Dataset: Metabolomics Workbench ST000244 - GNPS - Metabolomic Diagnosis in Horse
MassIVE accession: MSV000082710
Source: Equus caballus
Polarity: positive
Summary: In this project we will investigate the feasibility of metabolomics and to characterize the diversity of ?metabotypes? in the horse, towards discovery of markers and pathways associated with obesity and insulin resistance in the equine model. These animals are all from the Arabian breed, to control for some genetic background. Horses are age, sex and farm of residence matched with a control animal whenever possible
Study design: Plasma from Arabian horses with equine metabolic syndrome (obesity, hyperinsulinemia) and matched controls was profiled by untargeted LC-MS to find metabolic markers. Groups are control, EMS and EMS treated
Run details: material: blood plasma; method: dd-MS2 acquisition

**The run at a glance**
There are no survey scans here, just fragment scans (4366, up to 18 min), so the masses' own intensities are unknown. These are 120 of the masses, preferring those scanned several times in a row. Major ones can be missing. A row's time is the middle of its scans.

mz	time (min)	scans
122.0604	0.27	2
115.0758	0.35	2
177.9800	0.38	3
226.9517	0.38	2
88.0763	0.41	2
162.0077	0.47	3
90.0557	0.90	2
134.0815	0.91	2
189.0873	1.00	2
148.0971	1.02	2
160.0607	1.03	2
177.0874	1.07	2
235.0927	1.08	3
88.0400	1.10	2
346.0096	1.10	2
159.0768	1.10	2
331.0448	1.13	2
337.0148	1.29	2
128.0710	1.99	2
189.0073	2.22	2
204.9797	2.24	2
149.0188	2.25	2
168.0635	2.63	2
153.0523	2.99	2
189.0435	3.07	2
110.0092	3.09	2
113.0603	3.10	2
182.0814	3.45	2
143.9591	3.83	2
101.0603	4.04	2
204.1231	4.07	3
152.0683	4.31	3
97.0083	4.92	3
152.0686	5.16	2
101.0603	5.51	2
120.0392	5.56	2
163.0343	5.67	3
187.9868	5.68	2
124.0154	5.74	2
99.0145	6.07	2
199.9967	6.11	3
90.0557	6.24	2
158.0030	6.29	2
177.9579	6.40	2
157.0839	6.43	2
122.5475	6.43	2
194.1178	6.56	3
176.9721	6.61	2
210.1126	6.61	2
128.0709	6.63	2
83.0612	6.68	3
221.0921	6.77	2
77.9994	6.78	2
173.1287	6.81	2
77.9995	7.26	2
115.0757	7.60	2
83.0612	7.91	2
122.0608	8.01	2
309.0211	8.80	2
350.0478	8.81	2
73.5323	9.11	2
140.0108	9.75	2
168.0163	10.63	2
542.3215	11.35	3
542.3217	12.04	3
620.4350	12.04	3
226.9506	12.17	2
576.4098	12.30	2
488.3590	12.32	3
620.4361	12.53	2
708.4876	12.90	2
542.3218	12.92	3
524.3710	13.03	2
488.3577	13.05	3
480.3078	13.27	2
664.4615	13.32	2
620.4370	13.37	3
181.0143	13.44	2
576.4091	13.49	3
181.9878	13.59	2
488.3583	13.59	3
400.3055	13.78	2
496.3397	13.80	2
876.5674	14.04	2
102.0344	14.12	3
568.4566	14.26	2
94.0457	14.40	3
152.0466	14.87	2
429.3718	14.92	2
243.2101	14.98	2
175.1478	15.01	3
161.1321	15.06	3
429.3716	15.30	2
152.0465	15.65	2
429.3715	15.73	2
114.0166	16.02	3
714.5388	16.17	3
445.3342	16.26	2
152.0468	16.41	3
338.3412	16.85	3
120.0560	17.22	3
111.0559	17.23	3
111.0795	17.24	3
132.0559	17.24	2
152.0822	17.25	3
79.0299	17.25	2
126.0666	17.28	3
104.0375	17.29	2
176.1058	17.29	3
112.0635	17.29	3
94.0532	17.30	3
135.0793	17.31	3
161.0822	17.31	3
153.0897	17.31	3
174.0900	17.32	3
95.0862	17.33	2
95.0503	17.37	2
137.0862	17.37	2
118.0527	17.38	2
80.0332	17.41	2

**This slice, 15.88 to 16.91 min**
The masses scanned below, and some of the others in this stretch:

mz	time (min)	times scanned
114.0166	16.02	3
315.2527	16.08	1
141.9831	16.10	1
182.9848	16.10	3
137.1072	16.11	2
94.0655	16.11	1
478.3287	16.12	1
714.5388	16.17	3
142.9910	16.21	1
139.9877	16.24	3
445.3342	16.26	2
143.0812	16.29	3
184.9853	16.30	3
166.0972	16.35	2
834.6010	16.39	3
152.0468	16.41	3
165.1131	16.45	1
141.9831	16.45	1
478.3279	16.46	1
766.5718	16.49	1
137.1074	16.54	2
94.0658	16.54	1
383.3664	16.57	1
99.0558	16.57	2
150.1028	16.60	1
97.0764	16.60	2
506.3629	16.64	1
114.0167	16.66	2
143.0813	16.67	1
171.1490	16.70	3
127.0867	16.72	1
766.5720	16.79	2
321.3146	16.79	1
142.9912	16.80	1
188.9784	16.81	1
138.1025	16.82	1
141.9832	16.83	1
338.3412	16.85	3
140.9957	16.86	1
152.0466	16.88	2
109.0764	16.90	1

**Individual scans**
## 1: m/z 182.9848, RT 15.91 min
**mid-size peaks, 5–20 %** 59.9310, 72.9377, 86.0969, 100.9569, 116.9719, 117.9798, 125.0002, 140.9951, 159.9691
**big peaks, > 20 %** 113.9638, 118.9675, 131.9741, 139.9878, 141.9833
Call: Reads as inorganic or metal-containing ion. Confidence 0.80.

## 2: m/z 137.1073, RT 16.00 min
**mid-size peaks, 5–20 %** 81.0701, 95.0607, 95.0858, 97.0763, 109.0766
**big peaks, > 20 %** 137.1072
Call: Likely formula C8H12N2 ([M+H]+, ion C8H13N2+). Confidence 0.94.
Possible structures for C8H12N2 [M+H]+ (probability):
  3,5-dimethyl-1-prop-2-enylpyrazole, C=CCn1nc(C)cc1C, p=0.07
  2-Methyl-3-propylpyrazine, CCCc1nccnc1C, p=0.05
  1-[(Z)-prop-1-enyl]-2,3-dihydropyridin-6-imine, CC=CN1CCC=CC1=N, p=0.05
  2-Methyl-5-propylpyrazine, CCCc1cnc(C)cn1, p=0.03
  not listed, p=0.80
Peak assignments:
  81.0701 = C6H9+ (loss of C2H4N2)
  95.0607 = C5H7N2+ (loss of C3H6)
  95.0858 = C7H11+ (loss of CH2N2)
  97.0763 = C5H9N2+ (loss of C3H4)
  109.0766 = C6H9N2+ (loss of C2H4)
  137.1072 = C8H13N2+ precursor

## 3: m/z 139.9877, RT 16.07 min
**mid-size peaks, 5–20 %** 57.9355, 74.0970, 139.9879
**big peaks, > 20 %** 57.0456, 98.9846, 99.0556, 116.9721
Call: Not annotated.

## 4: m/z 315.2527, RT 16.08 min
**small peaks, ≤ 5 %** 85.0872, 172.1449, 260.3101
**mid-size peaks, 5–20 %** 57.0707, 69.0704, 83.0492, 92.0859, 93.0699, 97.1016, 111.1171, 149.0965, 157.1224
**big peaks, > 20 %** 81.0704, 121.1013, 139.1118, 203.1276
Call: Formula C18H34O4, ion [M+H]+. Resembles Dibutyl sebacate (CCCCOC(=O)CCCCCCCCC(=O)OCCCC) but not peak for peak; possibly an isomer.
Peak assignments:
  57.0707 = C4H9+
  69.0704 = C5H9+
  81.0704 = C6H9+
  83.0492 = C5H7O+
  93.0699 = C7H9+
  97.1016 = C7H13+
  111.1171 = C8H15+
  121.1013 = C9H13+
  139.1118 = C9H15O+ (loss of C9H20O3)
  149.0965 = C10H13O+
  157.1224 = C9H17O2+ (loss of C9H18O2)
  203.1276 = C10H19O4+ (loss of C8H16)

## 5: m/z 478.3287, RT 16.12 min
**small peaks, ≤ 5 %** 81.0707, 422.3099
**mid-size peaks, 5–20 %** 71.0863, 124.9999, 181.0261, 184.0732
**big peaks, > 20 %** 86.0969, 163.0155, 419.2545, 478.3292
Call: Probably LPC 16:0, C24H50NO7P, as [M+H-H2O]+. Confidence 0.80.
Peak assignments:
  71.0863 = C5H11+
  81.0707 = C6H9+
  86.0969 = C5H12N+
  124.9999 = C2H6O4P+
  163.0155 = C5H8O4P+
  181.0261 = C5H10O5P+
  184.0732 = C5H15NO4P+
  419.2545 = C21H40O6P+ (loss of C3H9N)
  478.3292 = C24H49NO6P+ precursor

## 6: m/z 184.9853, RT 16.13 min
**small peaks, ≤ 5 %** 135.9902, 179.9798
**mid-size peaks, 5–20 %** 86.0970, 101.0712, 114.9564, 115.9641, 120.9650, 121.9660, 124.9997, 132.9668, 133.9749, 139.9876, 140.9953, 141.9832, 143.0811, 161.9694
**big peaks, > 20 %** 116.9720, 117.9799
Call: Reads as inorganic or metal-containing ion. Confidence 0.80.

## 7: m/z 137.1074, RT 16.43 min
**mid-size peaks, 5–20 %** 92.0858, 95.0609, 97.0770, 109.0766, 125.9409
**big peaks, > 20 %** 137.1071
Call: Likely formula C8H12N2 ([M+H]+, ion C8H13N2+). Confidence 0.92.
Possible structures for C8H12N2 [M+H]+ (probability):
  2-Methyl-3-propylpyrazine, CCCc1nccnc1C, p=0.24
  3,5-dimethyl-1-prop-2-enylpyrazole, C=CCn1nc(C)cc1C, p=0.04
  1-cyclopropyl-2,4-dimethylimidazole, Cc1cn(C2CC2)c(C)n1, p=0.03
  not listed, p=0.69
Peak assignments:
  95.0609 = C5H7N2+ (loss of C3H6)
  97.0770 = C5H9N2+ (loss of C3H4)
  109.0766 = C6H9N2+ (loss of C2H4)
  137.1071 = C8H13N2+ precursor

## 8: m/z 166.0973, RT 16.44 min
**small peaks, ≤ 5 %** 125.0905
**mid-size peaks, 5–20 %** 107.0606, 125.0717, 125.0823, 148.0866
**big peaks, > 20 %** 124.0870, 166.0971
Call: Likely formula C8H11N3O ([M+H]+, ion C8H12N3O+). Confidence 0.88.
Possible structures for C8H11N3O [M+H]+ (probability):
  N-(2,5-dimethylpyrimidin-4-yl)acetamide, CC(=O)Nc1nc(C)ncc1C (in silico), p=0.09
  CC(=O)Nc1cnc(C)nc1C (in silico), p=0.04
  CC(=O)Nc1nc(C)cnc1C (in silico), p=0.04
  not listed, p=0.83
Peak assignments:
  107.0606 = C6H7N2+ (loss of C2H5NO)
  124.0870 = C6H10N3+ (loss of C2H2O)
  125.0717 = C6H9N2O+ (loss of C2H3N)
  148.0866 = C8H10N3+ (loss of H2O)
  166.0971 = C8H12N3O+ precursor

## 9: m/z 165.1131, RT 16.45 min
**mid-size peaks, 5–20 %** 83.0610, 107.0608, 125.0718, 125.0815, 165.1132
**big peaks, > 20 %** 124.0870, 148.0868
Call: Ion formula C8H13N4+; adduct and structure open. Confidence 1.00.
Peak assignments:
  83.0610 = C4H7N2+ (loss of C4H6N2)
  107.0608 = C6H7N2+ (loss of C2H6N2)
  124.0870 = C6H10N3+ (loss of C2H3N)
  125.0815 = C5H9N4+ (loss of C3H4)
  148.0868 = C8H10N3+ (loss of NH3)
  165.1132 = C8H13N4+ precursor

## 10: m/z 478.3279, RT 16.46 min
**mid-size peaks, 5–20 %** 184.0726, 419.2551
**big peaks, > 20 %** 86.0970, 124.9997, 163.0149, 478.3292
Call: Ion formula C24H49NO6P+; adduct and structure open. Confidence 1.00. Likely class: Glycerophospholipids.
Peak assignments:
  86.0970 = C5H12N+
  124.9997 = C2H6O4P+
  163.0149 = C5H8O4P+
  419.2551 = C21H40O6P+ (loss of C3H9N)
  478.3292 = C24H49NO6P+ precursor

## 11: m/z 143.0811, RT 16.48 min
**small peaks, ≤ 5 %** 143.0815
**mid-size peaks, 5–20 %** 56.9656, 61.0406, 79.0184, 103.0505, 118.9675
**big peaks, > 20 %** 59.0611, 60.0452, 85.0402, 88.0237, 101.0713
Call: Likely formula C6H10N2O2 ([M+H]+, ion C6H11N2O2+). Confidence 0.96.
Possible structures for C6H10N2O2 [M+H]+ (probability):
  CC(=O)N=C(C)NC(C)=O (in silico), p=0.10
  not listed, p=0.90
Peak assignments:
  59.0611 = C2H7N2+ (loss of C4H4O2)
  60.0452 = C2H6NO+ (loss of C4H5NO)
  79.0184 = C5H3O+
  85.0402 = C3H5N2O+ (loss of C3H6O)
  101.0713 = C4H9N2O+ (loss of C2H2O)
  103.0505 = C3H7N2O2+ (loss of C3H4)
  143.0815 = C6H11N2O2+ precursor

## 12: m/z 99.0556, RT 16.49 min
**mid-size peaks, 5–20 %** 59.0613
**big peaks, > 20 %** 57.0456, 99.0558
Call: Likely formula C4H6N2O ([M+H]+, ion C4H7N2O+). Confidence 0.97.
Possible structures for C4H6N2O [M+H]+ (probability):
  3,5-dimethyl-1,2,4-oxadiazole, Cc1noc(C)n1, p=0.15
  not listed, p=0.85
Peak assignments:
  57.0456 = C2H5N2+ (loss of C2H2O)
  99.0558 = C4H7N2O+ precursor

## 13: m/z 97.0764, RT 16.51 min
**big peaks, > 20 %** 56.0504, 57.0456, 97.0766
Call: Ion formula C5H9N2+; adduct and structure open. Confidence 1.00.
Peak assignments:
  56.0504 = C3H6N+ (loss of C2H3N)
  57.0456 = C2H5N2+ (loss of C3H4)
  97.0766 = C5H9N2+ precursor

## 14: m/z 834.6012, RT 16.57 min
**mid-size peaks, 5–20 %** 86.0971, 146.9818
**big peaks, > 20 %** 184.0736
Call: Lipid PC 40:6 (C48H84NO8P, [M+H]+); chains and positions are not fixed. Confidence 0.97.
Peak assignments:
  86.0971 = C5H12N+
  184.0736 = C5H15NO4P+

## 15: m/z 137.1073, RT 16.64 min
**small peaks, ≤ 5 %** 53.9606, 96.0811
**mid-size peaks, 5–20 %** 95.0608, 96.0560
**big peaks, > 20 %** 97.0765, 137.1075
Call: Likely formula C8H12N2 ([M+H]+, ion C8H13N2+). Confidence 0.98.
Possible structures for C8H12N2 [M+H]+ (probability):
  2-Isopropyl-5-methylpyrazine, Cc1cnc(C(C)C)cn1, p=0.33
  3,5-dimethyl-1-prop-2-enylpyrazole, C=CCn1nc(C)cc1C, p=0.03
  not listed, p=0.64
Peak assignments:
  95.0608 = C5H7N2+ (loss of C3H6)
  96.0811 = C6H10N+ (loss of C2H3N)
  97.0765 = C5H9N2+ (loss of C3H4)
  137.1075 = C8H13N2+ precursor

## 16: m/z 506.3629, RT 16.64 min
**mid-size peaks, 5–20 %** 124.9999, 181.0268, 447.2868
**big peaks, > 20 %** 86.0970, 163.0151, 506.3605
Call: Ion formula C26H53NO6P+; adduct and structure open. Confidence 1.00.
Peak assignments:
  86.0970 = C5H12N+
  124.9999 = C2H6O4P+
  163.0151 = C5H8O4P+
  181.0268 = C5H10O5P+
  447.2868 = C23H44O6P+ (loss of C3H9N)
  506.3605 = C26H53NO6P+ precursor

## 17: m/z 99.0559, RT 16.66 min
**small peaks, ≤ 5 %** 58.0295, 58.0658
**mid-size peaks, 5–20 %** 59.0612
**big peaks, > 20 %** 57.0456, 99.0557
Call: Likely formula C4H6N2O ([M+H]+, ion C4H7N2O+). Confidence 0.97.
Possible structures for C4H6N2O [M+H]+ (probability):
  3,5-dimethyl-1,2,4-oxadiazole, Cc1noc(C)n1, p=0.15
  not listed, p=0.85
Peak assignments:
  57.0456 = C2H5N2+ (loss of C2H2O)
  58.0295 = C2H4NO+ (loss of C2H3N)
  99.0557 = C4H7N2O+ precursor

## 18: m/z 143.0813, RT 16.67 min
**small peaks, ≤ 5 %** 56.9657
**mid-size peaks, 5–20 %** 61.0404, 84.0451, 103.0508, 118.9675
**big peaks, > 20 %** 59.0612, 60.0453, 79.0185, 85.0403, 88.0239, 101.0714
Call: Likely formula C6H10N2O2 ([M+H]+, ion C6H11N2O2+). Confidence 0.96.
Possible structures for C6H10N2O2 [M+H]+ (probability):
  CC(=O)N=C(C)NC(C)=O (in silico), p=0.10
  not listed, p=0.90
Peak assignments:
  59.0612 = C2H7N2+ (loss of C4H4O2)
  60.0453 = C2H6NO+ (loss of C4H5NO)
  79.0185 = C5H3O+
  84.0451 = C4H6NO+ (loss of C2H5NO)
  85.0403 = C3H5N2O+ (loss of C3H6O)
  101.0714 = C4H9N2O+ (loss of C2H2O)
  103.0508 = C3H7N2O2+ (loss of C3H4)

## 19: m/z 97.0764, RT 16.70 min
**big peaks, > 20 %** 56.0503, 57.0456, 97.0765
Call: Ion formula C5H9N2+; adduct and structure open. Confidence 1.00.
Peak assignments:
  56.0503 = C3H6N+ (loss of C2H3N)
  57.0456 = C2H5N2+ (loss of C3H4)
  97.0765 = C5H9N2+ precursor

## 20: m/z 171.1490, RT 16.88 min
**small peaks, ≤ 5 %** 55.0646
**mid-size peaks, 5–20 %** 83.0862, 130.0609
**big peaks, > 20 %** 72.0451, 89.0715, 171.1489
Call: Likely formula C9H18N2O ([M+H]+, ion C9H19N2O+). Confidence 0.94.
Possible structures for C9H18N2O [M+H]+ (probability):
  3-Cyclohexyl-1,1-dimethylurea, CN(C)C(=O)NC1CCCCC1, p=0.37
  3-(cyclohexylamino)propanamide, NC(=O)CCNC1CCCCC1, p=0.03
  not listed, p=0.60
Peak assignments:
  72.0451 = C3H6NO+ (loss of C6H13N)
  83.0862 = C6H11+ (loss of C3H8N2O)
  89.0715 = C3H9N2O+ (loss of C6H10)
  171.1489 = C9H19N2O+ precursor

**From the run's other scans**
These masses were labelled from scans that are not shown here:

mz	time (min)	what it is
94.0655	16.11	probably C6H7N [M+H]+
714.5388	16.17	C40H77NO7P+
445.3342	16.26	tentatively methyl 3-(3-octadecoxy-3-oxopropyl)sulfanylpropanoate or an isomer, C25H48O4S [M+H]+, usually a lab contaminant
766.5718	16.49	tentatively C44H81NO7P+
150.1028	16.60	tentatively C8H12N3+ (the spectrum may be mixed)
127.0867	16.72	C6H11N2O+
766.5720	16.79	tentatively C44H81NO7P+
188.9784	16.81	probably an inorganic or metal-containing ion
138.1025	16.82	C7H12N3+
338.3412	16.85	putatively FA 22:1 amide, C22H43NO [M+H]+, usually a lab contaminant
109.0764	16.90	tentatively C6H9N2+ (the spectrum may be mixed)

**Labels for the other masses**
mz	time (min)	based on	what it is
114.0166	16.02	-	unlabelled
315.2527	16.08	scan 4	tentatively Dibutyl sebacate or an isomer, C18H34O4 [M+H]+, usually a lab contaminant
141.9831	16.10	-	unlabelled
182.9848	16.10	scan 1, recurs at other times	probably an inorganic or metal-containing ion (perhaps background, or a peak's tail)
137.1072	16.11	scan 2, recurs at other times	probably C8H12N2 [M+H]+ (perhaps background, or a peak's tail)
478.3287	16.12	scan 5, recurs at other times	likely LPC 16:0, C24H50NO7P [M+H-H2O]+ (perhaps background, or a peak's tail)
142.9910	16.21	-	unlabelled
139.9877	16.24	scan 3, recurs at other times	unlabelled (perhaps background, or a peak's tail)
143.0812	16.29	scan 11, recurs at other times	probably C6H10N2O2 [M+H]+ (perhaps background, or a peak's tail)
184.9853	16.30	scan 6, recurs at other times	probably an inorganic or metal-containing ion (perhaps background, or a peak's tail)
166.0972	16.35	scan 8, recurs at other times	probably C8H11N3O [M+H]+ (perhaps background, or a peak's tail)
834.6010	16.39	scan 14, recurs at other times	PC 40:6, C48H84NO8P [M+H]+ (perhaps background, or a peak's tail)
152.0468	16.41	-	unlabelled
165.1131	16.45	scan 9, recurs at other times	C8H13N4+ (perhaps background, or a peak's tail)
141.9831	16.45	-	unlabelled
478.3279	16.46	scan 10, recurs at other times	C24H49NO6P+ (perhaps background, or a peak's tail)
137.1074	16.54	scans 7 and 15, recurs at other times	probably C8H12N2 [M+H]+ (perhaps background, or a peak's tail)
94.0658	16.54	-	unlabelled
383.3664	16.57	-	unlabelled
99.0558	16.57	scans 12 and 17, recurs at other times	probably C4H6N2O [M+H]+ (perhaps background, or a peak's tail)
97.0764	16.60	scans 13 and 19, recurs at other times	C5H9N2+ (perhaps background, or a peak's tail)
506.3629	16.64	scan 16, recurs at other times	C26H53NO6P+ (perhaps background, or a peak's tail)
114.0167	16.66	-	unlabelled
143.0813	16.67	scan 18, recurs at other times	probably C6H10N2O2 [M+H]+ (perhaps background, or a peak's tail)
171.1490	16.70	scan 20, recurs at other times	probably C9H18N2O [M+H]+ (perhaps background, or a peak's tail)
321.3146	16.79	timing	probably [M+H-NH3]+ of the molecule that gives 338.3412 (putatively FA 22:1 amide), usually a lab contaminant
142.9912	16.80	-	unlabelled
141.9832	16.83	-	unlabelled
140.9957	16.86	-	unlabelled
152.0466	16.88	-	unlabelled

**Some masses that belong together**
- At 16.85 min, 2 masses probably come from one molecule, putatively FA 22:1 amide (C22H43NO), usually a lab contaminant: 338.3412 [M+H]+ and 321.3146 [M+H-NH3]+.